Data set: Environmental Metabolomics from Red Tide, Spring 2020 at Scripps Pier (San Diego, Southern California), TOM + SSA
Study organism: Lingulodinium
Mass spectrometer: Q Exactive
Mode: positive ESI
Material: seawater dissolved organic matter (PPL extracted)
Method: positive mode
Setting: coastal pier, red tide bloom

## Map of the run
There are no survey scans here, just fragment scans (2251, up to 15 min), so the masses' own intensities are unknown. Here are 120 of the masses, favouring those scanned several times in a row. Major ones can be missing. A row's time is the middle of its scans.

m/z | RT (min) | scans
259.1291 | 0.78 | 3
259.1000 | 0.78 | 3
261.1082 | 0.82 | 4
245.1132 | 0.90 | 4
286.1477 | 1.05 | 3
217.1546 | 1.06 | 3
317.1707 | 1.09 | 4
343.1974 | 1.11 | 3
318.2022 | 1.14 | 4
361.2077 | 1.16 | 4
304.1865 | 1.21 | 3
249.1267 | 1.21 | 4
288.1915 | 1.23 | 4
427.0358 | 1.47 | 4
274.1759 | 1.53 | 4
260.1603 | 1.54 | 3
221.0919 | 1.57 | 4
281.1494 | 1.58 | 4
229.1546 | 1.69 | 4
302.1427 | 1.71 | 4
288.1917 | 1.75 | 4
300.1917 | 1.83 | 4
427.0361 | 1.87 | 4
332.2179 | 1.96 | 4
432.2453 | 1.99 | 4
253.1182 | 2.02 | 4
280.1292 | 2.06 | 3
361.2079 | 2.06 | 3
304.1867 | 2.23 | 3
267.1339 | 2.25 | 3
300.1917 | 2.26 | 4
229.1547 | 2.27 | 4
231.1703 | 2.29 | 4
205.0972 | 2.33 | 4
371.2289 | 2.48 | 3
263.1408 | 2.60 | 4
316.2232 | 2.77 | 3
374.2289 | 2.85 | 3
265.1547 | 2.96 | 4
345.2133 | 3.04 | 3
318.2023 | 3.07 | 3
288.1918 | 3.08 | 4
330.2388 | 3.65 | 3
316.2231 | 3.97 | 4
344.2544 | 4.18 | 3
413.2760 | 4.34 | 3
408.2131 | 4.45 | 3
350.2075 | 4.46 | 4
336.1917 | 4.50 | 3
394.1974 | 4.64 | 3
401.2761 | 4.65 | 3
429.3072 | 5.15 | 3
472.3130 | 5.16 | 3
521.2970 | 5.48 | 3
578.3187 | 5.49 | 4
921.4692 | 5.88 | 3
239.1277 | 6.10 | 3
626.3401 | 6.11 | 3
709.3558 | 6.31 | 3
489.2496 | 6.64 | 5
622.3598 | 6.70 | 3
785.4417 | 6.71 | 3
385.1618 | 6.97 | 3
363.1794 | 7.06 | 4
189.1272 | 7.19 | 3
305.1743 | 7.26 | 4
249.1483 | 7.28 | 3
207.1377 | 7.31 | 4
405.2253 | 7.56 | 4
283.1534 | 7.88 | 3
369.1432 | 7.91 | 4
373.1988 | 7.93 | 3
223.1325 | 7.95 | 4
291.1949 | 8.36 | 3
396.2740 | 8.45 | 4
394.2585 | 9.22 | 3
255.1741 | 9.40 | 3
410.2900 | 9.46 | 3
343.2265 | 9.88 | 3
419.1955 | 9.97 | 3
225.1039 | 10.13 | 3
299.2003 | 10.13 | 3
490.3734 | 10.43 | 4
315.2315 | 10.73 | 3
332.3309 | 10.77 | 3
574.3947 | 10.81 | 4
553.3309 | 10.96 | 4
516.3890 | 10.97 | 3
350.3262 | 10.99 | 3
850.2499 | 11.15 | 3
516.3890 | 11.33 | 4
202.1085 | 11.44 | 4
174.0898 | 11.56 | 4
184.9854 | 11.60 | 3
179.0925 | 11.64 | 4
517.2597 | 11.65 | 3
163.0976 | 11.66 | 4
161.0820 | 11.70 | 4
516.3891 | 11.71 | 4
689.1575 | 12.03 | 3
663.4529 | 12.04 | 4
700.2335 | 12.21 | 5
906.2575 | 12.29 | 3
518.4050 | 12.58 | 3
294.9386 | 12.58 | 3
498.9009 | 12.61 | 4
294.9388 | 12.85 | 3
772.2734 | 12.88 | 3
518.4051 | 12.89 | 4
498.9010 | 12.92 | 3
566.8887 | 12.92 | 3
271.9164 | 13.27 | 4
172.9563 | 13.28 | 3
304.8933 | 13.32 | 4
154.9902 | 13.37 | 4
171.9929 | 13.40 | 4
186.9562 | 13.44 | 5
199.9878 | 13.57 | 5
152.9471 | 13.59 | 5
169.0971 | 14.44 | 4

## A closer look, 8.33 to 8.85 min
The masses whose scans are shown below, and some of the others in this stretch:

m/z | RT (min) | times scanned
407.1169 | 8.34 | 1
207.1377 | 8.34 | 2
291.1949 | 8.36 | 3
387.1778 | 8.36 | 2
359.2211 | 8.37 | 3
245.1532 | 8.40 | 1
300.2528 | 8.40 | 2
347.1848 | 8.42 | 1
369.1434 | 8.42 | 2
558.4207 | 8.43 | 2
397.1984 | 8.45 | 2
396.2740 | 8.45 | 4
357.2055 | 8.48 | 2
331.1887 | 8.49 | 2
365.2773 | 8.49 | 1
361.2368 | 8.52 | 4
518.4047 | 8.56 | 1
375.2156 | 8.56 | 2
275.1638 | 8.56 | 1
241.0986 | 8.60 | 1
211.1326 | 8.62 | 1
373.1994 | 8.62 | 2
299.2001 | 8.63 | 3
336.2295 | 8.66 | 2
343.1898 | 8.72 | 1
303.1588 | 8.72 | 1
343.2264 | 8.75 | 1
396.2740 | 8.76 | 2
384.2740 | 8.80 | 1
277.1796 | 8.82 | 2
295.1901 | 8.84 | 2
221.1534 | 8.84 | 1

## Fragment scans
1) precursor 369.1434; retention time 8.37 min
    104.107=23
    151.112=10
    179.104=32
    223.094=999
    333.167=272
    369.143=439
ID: Precursor loses HCl to 333.167.

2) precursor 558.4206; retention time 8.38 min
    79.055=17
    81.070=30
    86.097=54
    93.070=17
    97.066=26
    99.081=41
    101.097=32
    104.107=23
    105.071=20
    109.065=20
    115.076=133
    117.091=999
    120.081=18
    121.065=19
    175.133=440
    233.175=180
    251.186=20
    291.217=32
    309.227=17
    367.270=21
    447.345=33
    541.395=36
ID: Tentatively PPG (9), CC(O)COC(C)COC(C)COC(C)COC(C)COC(C)COC(C)COC(C)COC(C)CO (C27H56O10, [M+NH4]+). (p = 0.66). Class: Organooxygen compounds.
Chance of each structure for C27H56O10 [M+NH4]+: PPG (9), CC(O)COC(C)COC(C)COC(C)COC(C)COC(C)COC(C)COC(C)COC(C)CO 0.66; not listed 0.34
Peak assignments: 99.081 C6H11O+; 115.076 C6H11O2+; 117.091 C6H13O2+; 175.133 C9H19O3+; 233.175 C12H25O4+

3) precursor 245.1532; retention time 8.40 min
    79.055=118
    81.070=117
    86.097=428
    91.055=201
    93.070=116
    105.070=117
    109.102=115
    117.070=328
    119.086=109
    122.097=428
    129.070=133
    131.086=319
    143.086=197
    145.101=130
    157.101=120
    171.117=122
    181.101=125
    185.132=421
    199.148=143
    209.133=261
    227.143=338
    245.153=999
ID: Precursor loses H2O to 227.143, 2 H2O to 209.133, CH2O2 to 199.148, C2H4O2 to 185.132. By mass alone: 171.117 C13H15+, 157.101 C12H13+, 145.101 C11H13+, 143.086 C11H11+, 131.086 C10H11+, 129.070 C10H9+, 122.097 C8H12N+, 119.086 C9H11+, 117.070 C9H9+, 109.102 C8H13+, 105.070 C8H9+, 93.070 C7H9+, 91.055 C7H7+, 86.097 C5H12N+, 81.070 C6H9+, 79.055 C6H7+.

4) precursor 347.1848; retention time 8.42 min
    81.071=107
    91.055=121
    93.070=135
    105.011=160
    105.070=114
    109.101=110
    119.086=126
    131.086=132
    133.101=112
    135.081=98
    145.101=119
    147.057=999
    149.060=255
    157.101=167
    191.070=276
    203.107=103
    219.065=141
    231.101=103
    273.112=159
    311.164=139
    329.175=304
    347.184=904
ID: Precursor loses H2O to 329.175, 2 H2O to 311.164. By mass alone: 157.101 C12H13+, 145.101 C11H13+, 135.081 C9H11O+, 133.101 C10H13+, 131.086 C10H11+, 119.086 C9H11+, 109.101 C8H13+, 105.070 C8H9+, 93.070 C7H9+, 91.055 C7H7+, 81.071 C6H9+.

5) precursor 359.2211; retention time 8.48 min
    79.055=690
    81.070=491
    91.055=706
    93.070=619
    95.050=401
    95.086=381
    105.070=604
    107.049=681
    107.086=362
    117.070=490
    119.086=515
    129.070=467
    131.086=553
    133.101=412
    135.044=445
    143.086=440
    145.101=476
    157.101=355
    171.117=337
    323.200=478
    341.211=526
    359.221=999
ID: C22H31O4+; most likely C22H30O4 as [M+H]+. No structure assigned. (p = 0.94).
Chance of each structure for C22H30O4 [M+H]+: Canrenoic acid, CC12CCC(=O)C=C1C=CC1C2CCC2(C)C1CCC2(O)CCC(=O)O 0.24; 13-epi-13-J4-NeuroP, CCC1C(=O)C=CC1C=CC(O)CC=CCC=CCC=CCCC(=O)O 0.04; not listed 0.72
Peak assignments: 79.055 C6H7+; 81.070 C6H9+; 91.055 C7H7+; 93.070 C7H9+; 95.050 C6H7O+; 95.086 C7H11+; 105.070 C8H9+; 107.049 C7H7O+; 107.086 C8H11+; 117.070 C9H9+; 119.086 C9H11+; 129.070 C10H9+; 131.086 C10H11+; 133.101 C10H13+; 135.044 C8H7O2+; 143.086 C11H11+; 145.101 C11H13+; 157.101 C12H13+; 171.117 C13H15+ loss of C9H16O4; 323.200 C22H27O2+ loss of 2 H2O; 341.211 C22H29O3+ loss of H2O; 359.221 precursor

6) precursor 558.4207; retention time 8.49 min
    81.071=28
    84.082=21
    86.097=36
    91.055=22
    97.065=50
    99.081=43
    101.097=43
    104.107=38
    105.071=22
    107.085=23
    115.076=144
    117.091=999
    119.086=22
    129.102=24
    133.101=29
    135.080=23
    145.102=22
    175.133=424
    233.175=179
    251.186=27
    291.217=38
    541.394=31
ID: Tentatively PPG (9), CC(O)COC(C)COC(C)COC(C)COC(C)COC(C)COC(C)COC(C)COC(C)CO (C27H56O10, [M+NH4]+). (p = 0.65). Class: Organooxygen compounds.
Chance of each structure for C27H56O10 [M+NH4]+: PPG (9), CC(O)COC(C)COC(C)COC(C)COC(C)COC(C)COC(C)COC(C)COC(C)CO 0.65; not listed 0.35
Peak assignments: 97.065 C6H9O+; 99.081 C6H11O+; 101.097 C6H13O+; 115.076 C6H11O2+; 117.091 C6H13O2+; 175.133 C9H19O3+; 233.175 C12H25O4+

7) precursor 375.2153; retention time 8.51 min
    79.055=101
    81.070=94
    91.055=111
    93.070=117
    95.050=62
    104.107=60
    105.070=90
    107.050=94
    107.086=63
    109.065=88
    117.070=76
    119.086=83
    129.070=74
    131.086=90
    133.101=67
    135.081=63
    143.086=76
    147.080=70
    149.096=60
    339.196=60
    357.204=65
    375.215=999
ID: The ion is C22H31O5+. (p = 1.00).
Peak assignments: 79.055 C6H7+; 81.070 C6H9+; 91.055 C7H7+; 93.070 C7H9+; 95.050 C6H7O+; 105.070 C8H9+; 107.050 C7H7O+; 107.086 C8H11+; 109.065 C7H9O+; 117.070 C9H9+; 119.086 C9H11+; 129.070 C10H9+; 131.086 C10H11+; 133.101 C10H13+; 135.081 C9H11O+; 143.086 C11H11+; 147.080 C10H11O+; 149.096 C10H13O+; 339.196 C22H27O3+ loss of 2 H2O; 375.215 precursor

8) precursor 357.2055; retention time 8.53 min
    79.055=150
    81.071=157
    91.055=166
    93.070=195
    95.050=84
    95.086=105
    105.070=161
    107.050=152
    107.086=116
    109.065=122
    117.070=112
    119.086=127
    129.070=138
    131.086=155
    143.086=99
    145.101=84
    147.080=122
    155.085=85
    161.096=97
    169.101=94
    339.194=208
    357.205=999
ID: The ion is C22H29O4+. (p = 1.00).
Peak assignments: 79.055 C6H7+; 81.071 C6H9+; 91.055 C7H7+; 93.070 C7H9+; 95.050 C6H7O+; 95.086 C7H11+; 105.070 C8H9+; 107.050 C7H7O+; 107.086 C8H11+; 109.065 C7H9O+; 117.070 C9H9+; 119.086 C9H11+; 129.070 C10H9+; 131.086 C10H11+; 143.086 C11H11+; 145.101 C11H13+; 147.080 C10H11O+; 155.085 C12H11+; 161.096 C11H13O+ loss of C11H16O3; 169.101 C13H13+ loss of C9H16O4; 357.205 precursor

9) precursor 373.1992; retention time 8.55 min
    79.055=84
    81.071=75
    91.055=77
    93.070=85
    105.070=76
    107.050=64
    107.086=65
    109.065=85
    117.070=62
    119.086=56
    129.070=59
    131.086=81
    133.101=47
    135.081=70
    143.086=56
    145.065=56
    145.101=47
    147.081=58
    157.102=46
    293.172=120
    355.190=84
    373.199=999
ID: Precursor loses H2O to 355.190. By mass alone: 157.102 C12H13+, 145.101 C11H13+, 143.086 C11H11+, 135.081 C9H11O+, 133.101 C10H13+, 131.086 C10H11+, 129.070 C10H9+, 119.086 C9H11+, 117.070 C9H9+, 109.065 C7H9O+, 107.086 C8H11+, 107.050 C7H7O+, 105.070 C8H9+, 93.070 C7H9+, 91.055 C7H7+, 81.071 C6H9+, 79.055 C6H7+.

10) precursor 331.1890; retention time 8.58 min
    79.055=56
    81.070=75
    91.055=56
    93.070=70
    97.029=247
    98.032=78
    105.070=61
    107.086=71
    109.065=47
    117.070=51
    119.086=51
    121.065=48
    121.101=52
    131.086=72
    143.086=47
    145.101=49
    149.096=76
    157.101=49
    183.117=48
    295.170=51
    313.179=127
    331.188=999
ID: Precursor loses H2O to 313.179. By mass alone: 157.101 C12H13+, 149.096 C10H13O+, 145.101 C11H13+, 143.086 C11H11+, 131.086 C10H11+, 121.101 C9H13+, 121.065 C8H9O+, 119.086 C9H11+, 117.070 C9H9+, 109.065 C7H9O+, 107.086 C8H11+, 105.070 C8H9+, 97.029 C5H5O2+, 93.070 C7H9+, 91.055 C7H7+, 81.070 C6H9+, 79.055 C6H7+.

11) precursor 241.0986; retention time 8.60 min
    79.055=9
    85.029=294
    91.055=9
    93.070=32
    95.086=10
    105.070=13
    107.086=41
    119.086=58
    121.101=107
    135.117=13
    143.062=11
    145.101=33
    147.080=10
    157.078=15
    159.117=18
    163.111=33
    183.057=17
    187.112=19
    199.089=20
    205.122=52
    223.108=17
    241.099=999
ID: Ranked ion formulas (unconfirmed): C12H18O3P+, score 0.52; C13H18ClO2+, score 0.43. Assuming C12H18O3P+: assigned ions: 159.117 C12H15+, 145.101 C11H13+, 135.117 C10H15+, 121.101 C9H13+, 119.086 C9H11+, 107.086 C8H11+, 105.070 C8H9+, 93.070 C7H9+.

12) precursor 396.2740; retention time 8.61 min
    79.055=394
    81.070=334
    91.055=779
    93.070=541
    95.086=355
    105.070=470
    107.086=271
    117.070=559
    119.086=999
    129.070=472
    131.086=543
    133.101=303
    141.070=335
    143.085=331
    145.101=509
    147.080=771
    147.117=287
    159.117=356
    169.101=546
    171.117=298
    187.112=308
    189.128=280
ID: The ion is C22H38NO5+. (p = 1.00).
Peak assignments: 79.055 C6H7+; 81.070 C6H9+; 91.055 C7H7+; 93.070 C7H9+; 95.086 C7H11+; 105.070 C8H9+; 107.086 C8H11+; 117.070 C9H9+; 119.086 C9H11+; 129.070 C10H9+; 131.086 C10H11+; 133.101 C10H13+; 141.070 C11H9+; 143.085 C11H11+; 145.101 C11H13+; 147.080 C10H11O+; 147.117 C11H15+; 159.117 C12H15+; 169.101 C13H13+; 171.117 C13H15+; 187.112 C13H15O+; 189.128 C13H17O+

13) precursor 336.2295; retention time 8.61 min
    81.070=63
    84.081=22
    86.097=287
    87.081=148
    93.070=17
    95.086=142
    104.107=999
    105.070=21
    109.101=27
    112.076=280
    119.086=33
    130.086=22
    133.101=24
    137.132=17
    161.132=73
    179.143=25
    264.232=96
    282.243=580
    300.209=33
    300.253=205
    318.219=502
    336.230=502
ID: Precursor loses H2O to 318.219, HCl to 300.253. By mass alone: 161.132 C12H17+, 112.076 C6H10NO+, 104.107 C5H14NO+, 95.086 C7H11+, 87.081 C5H11O+, 86.097 C5H12N+, 81.070 C6H9+.

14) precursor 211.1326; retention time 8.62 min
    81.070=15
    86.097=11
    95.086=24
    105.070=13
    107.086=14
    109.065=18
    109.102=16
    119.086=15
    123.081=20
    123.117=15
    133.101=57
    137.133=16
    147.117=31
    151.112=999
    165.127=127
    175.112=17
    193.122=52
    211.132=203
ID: C12H19O3+; most likely C12H18O3 as [M+H]+. No structure assigned. (p = 0.92).
Chance of each structure for C12H18O3 [M+H]+: Jasmonic acid, CCC=CCC1C(=O)CCC1CC(=O)O 0.21; CCCc1oc(CCC(=O)O)c(C)c1C (in silico) 0.09; not listed 0.70
Peak assignments: 133.101 C10H13+ loss of C2H6O3; 151.112 C10H15O+ loss of C2H4O2; 165.127 C11H17O+ loss of CH2O2; 193.122 C12H17O2+ loss of H2O; 211.132 precursor

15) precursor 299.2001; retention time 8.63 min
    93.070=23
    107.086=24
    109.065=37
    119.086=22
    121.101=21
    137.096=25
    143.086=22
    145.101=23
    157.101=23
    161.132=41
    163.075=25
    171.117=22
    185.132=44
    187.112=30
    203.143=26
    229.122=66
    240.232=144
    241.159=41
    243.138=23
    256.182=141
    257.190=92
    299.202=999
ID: The ion is C20H27O2+. (p = 1.00).
Peak assignments: 93.070 C7H9+; 107.086 C8H11+ loss of C12H16O2; 109.065 C7H9O+ loss of C13H18O; 119.086 C9H11+ loss of C11H16O2; 121.101 C9H13+ loss of C11H14O2; 137.096 C9H13O+ loss of C11H14O; 143.086 C11H11+ loss of C9H16O2; 145.101 C11H13+ loss of C9H14O2; 157.101 C12H13+ loss of C8H14O2; 161.132 C12H17+ loss of C8H10O2; 163.075 C10H11O2+ loss of C10H16; 171.117 C13H15+ loss of C7H12O2; 185.132 C14H17+ loss of C6H10O2; 187.112 C13H15O+ loss of C7H12O; 203.143 C14H19O+ loss of C6H8O; 229.122 C15H17O2+ loss of C5H10; 241.159 C17H21O+ loss of C3H6O; 243.138 C16H19O2+ loss of C4H8; 256.182 C18H24O+•; 257.190 C18H25O+ loss of C2H2O; 299.202 precursor

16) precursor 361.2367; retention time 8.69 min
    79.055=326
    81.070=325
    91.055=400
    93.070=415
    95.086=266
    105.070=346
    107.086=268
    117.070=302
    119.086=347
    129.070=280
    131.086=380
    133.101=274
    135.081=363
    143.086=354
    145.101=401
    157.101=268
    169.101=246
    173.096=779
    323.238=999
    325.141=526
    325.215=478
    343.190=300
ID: The ion is C22H33O4+. (p = 1.00).
Peak assignments: 79.055 C6H7+; 81.070 C6H9+; 91.055 C7H7+; 93.070 C7H9+; 95.086 C7H11+; 105.070 C8H9+; 107.086 C8H11+; 117.070 C9H9+; 119.086 C9H11+; 129.070 C10H9+; 131.086 C10H11+; 133.101 C10H13+; 135.081 C9H11O+; 143.086 C11H11+; 145.101 C11H13+; 157.101 C12H13+; 169.101 C13H13+ loss of C9H20O4; 173.096 C12H13O+ loss of C10H20O3; 325.215 C22H29O2+ loss of 2 H2O

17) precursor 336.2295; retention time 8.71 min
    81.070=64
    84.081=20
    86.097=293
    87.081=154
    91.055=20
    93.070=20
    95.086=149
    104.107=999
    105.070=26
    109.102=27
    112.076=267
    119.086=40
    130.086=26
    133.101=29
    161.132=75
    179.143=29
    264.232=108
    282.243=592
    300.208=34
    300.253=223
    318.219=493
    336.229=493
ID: Ranked ion formulas (unconfirmed): C17H35ClNO3+, score 0.19. Precursor loses H2O to 318.219, HCl to 300.253. By mass alone: 161.132 C12H17+, 112.076 C6H10NO+, 104.107 C5H14NO+, 95.086 C7H11+, 87.081 C5H11O+, 86.097 C5H12N+, 81.070 C6H9+.

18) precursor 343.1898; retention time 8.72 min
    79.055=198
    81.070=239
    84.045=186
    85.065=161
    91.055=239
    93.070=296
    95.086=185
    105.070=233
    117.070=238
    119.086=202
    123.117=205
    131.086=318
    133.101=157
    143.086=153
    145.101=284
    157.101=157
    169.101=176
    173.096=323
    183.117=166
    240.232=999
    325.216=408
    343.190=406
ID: The ion is C21H27O4+. A better scan would help confirm this. (p = 0.98).
Peak assignments: 79.055 C6H7+; 81.070 C6H9+; 85.065 C5H9O+; 91.055 C7H7+; 93.070 C7H9+; 95.086 C7H11+; 105.070 C8H9+; 117.070 C9H9+; 119.086 C9H11+; 123.117 C9H15+; 131.086 C10H11+; 133.101 C10H13+; 143.086 C11H11+; 145.101 C11H13+ loss of C10H14O4; 157.101 C12H13+ loss of C9H14O4; 169.101 C13H13+ loss of C8H14O4; 173.096 C12H13O+ loss of C9H14O3; 183.117 C14H15+ loss of C7H12O4; 343.190 precursor

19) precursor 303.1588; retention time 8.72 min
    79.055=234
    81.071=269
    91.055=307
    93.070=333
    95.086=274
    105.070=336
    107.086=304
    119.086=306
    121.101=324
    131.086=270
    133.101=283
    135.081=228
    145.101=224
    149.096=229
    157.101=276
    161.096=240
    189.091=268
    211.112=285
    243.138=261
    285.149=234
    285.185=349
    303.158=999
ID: The ion is C18H23O4+. (p = 1.00).
Peak assignments: 79.055 C6H7+; 81.071 C6H9+; 91.055 C7H7+; 93.070 C7H9+; 95.086 C7H11+; 105.070 C8H9+ loss of C10H14O4; 107.086 C8H11+ loss of C10H12O4; 119.086 C9H11+ loss of C9H12O4; 121.101 C9H13+ loss of C9H10O4; 131.086 C10H11+ loss of C8H12O4; 133.101 C10H13+ loss of C8H10O4; 135.081 C9H11O+ loss of C9H12O3; 145.101 C11H13+ loss of C7H10O4; 149.096 C10H13O+ loss of C8H10O3; 157.101 C12H13+ loss of C6H10O4; 161.096 C11H13O+ loss of C7H10O3; 189.091 C12H13O2+ loss of C6H10O2; 211.112 C15H15O+ loss of C3H8O3; 243.138 C16H19O2+ loss of C2H4O2; 285.149 C18H21O3+ loss of H2O; 303.158 precursor

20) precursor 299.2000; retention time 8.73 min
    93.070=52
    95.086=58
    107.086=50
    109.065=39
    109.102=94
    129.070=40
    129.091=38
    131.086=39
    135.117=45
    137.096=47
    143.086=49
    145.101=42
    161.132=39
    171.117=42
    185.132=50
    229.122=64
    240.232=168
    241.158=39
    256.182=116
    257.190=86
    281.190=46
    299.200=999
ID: The ion is C20H27O2+. (p = 1.00).
Peak assignments: 93.070 C7H9+; 95.086 C7H11+; 107.086 C8H11+ loss of C12H16O2; 109.065 C7H9O+ loss of C13H18O; 109.102 C8H13+ loss of C12H14O2; 129.070 C10H9+ loss of C10H18O2; 131.086 C10H11+ loss of C10H16O2; 135.117 C10H15+ loss of C10H12O2; 137.096 C9H13O+ loss of C11H14O; 143.086 C11H11+ loss of C9H16O2; 145.101 C11H13+ loss of C9H14O2; 161.132 C12H17+ loss of C8H10O2; 171.117 C13H15+ loss of C7H12O2; 185.132 C14H17+ loss of C6H10O2; 229.122 C15H17O2+ loss of C5H10; 241.158 C17H21O+ loss of C3H6O; 256.182 C18H24O+•; 257.190 C18H25O+ loss of C2H2O; 281.190 C20H25O+ loss of H2O; 299.200 precursor

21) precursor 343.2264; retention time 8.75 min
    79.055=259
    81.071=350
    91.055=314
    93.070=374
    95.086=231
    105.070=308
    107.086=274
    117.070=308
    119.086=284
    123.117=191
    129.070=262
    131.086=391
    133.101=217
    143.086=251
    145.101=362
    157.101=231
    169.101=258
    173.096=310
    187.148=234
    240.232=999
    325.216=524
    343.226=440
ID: The ion is C22H31O3+. (p = 1.00).
Chance of each structure for C22H32O4 [M+H-H2O]+: Iloprost, CC#CCC(C)C(O)C=CC1C(O)CC2CC(=CCCCC(=O)O)CC21 0.15; not listed 0.85
Peak assignments: 79.055 C6H7+; 81.071 C6H9+; 91.055 C7H7+; 93.070 C7H9+; 95.086 C7H11+; 105.070 C8H9+; 107.086 C8H11+; 117.070 C9H9+; 119.086 C9H11+; 123.117 C9H15+; 129.070 C10H9+; 131.086 C10H11+; 133.101 C10H13+; 143.086 C11H11+; 145.101 C11H13+ loss of C11H18O3; 157.101 C12H13+ loss of C10H18O3; 169.101 C13H13+ loss of C9H18O3; 173.096 C12H13O+ loss of C10H18O2; 187.148 C14H19+ loss of C8H12O3; 325.216 C22H29O2+ loss of H2O; 343.226 precursor

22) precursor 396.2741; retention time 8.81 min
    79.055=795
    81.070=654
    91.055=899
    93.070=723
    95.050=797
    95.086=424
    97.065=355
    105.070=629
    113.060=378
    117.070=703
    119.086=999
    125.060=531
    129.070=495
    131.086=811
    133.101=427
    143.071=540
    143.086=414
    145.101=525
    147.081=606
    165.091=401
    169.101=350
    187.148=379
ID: C22H38NO5+; most likely C22H34O5 as [M+NH4]+. No structure assigned. (p = 0.86).
Peak assignments: 79.055 C6H7+; 81.070 C6H9+; 91.055 C7H7+; 93.070 C7H9+; 95.050 C6H7O+; 95.086 C7H11+; 97.065 C6H9O+; 105.070 C8H9+; 113.060 C6H9O2+; 117.070 C9H9+; 119.086 C9H11+; 125.060 C7H9O2+; 129.070 C10H9+; 131.086 C10H11+; 133.101 C10H13+; 143.071 C7H11O3+; 143.086 C11H11+; 145.101 C11H13+; 147.081 C10H11O+; 165.091 C10H13O2+; 169.101 C13H13+; 187.148 C14H19+

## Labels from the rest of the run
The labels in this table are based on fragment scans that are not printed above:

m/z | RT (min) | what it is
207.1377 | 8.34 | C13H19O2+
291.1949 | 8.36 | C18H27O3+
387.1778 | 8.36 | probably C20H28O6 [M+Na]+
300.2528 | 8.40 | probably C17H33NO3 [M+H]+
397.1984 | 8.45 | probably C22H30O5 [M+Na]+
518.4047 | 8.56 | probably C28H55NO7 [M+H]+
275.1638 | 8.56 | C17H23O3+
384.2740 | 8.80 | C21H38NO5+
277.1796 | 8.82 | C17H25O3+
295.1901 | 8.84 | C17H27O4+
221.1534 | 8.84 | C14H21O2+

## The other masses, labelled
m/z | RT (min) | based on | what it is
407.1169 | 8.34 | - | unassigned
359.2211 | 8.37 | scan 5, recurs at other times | probably C22H30O4 [M+H]+ (perhaps background, or a peak's tail)
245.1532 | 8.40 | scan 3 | unassigned
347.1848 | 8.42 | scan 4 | unassigned
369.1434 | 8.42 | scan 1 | unassigned
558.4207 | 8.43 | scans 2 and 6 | tentatively PPG (9), C27H56O10 [M+NH4]+, usually a lab contaminant
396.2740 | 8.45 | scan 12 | C22H38NO5+
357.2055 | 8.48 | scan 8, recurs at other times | C22H29O4+ (perhaps background, or a peak's tail)
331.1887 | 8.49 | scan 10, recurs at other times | unassigned (perhaps background, or a peak's tail)
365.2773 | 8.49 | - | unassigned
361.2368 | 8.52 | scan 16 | C22H33O4+
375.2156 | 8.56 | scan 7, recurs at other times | C22H31O5+ (perhaps background, or a peak's tail)
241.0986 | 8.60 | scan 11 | unassigned
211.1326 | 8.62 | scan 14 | probably C12H18O3 [M+H]+
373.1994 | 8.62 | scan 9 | unassigned
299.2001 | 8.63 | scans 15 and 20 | C20H27O2+
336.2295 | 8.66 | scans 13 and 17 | unassigned
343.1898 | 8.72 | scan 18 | probably C21H27O4+
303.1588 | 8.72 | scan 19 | C18H23O4+
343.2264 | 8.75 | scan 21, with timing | probably [M+H-2H2O]+ of the molecule that gives 396.2740 (C22H34O5)
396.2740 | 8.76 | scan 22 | probably C22H34O5 [M+NH4]+

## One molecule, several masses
- At 8.76 min, 2 masses probably come from one molecule, C22H34O5: 396.2740 [M+NH4]+ and 343.2264 [M+H-2H2O]+.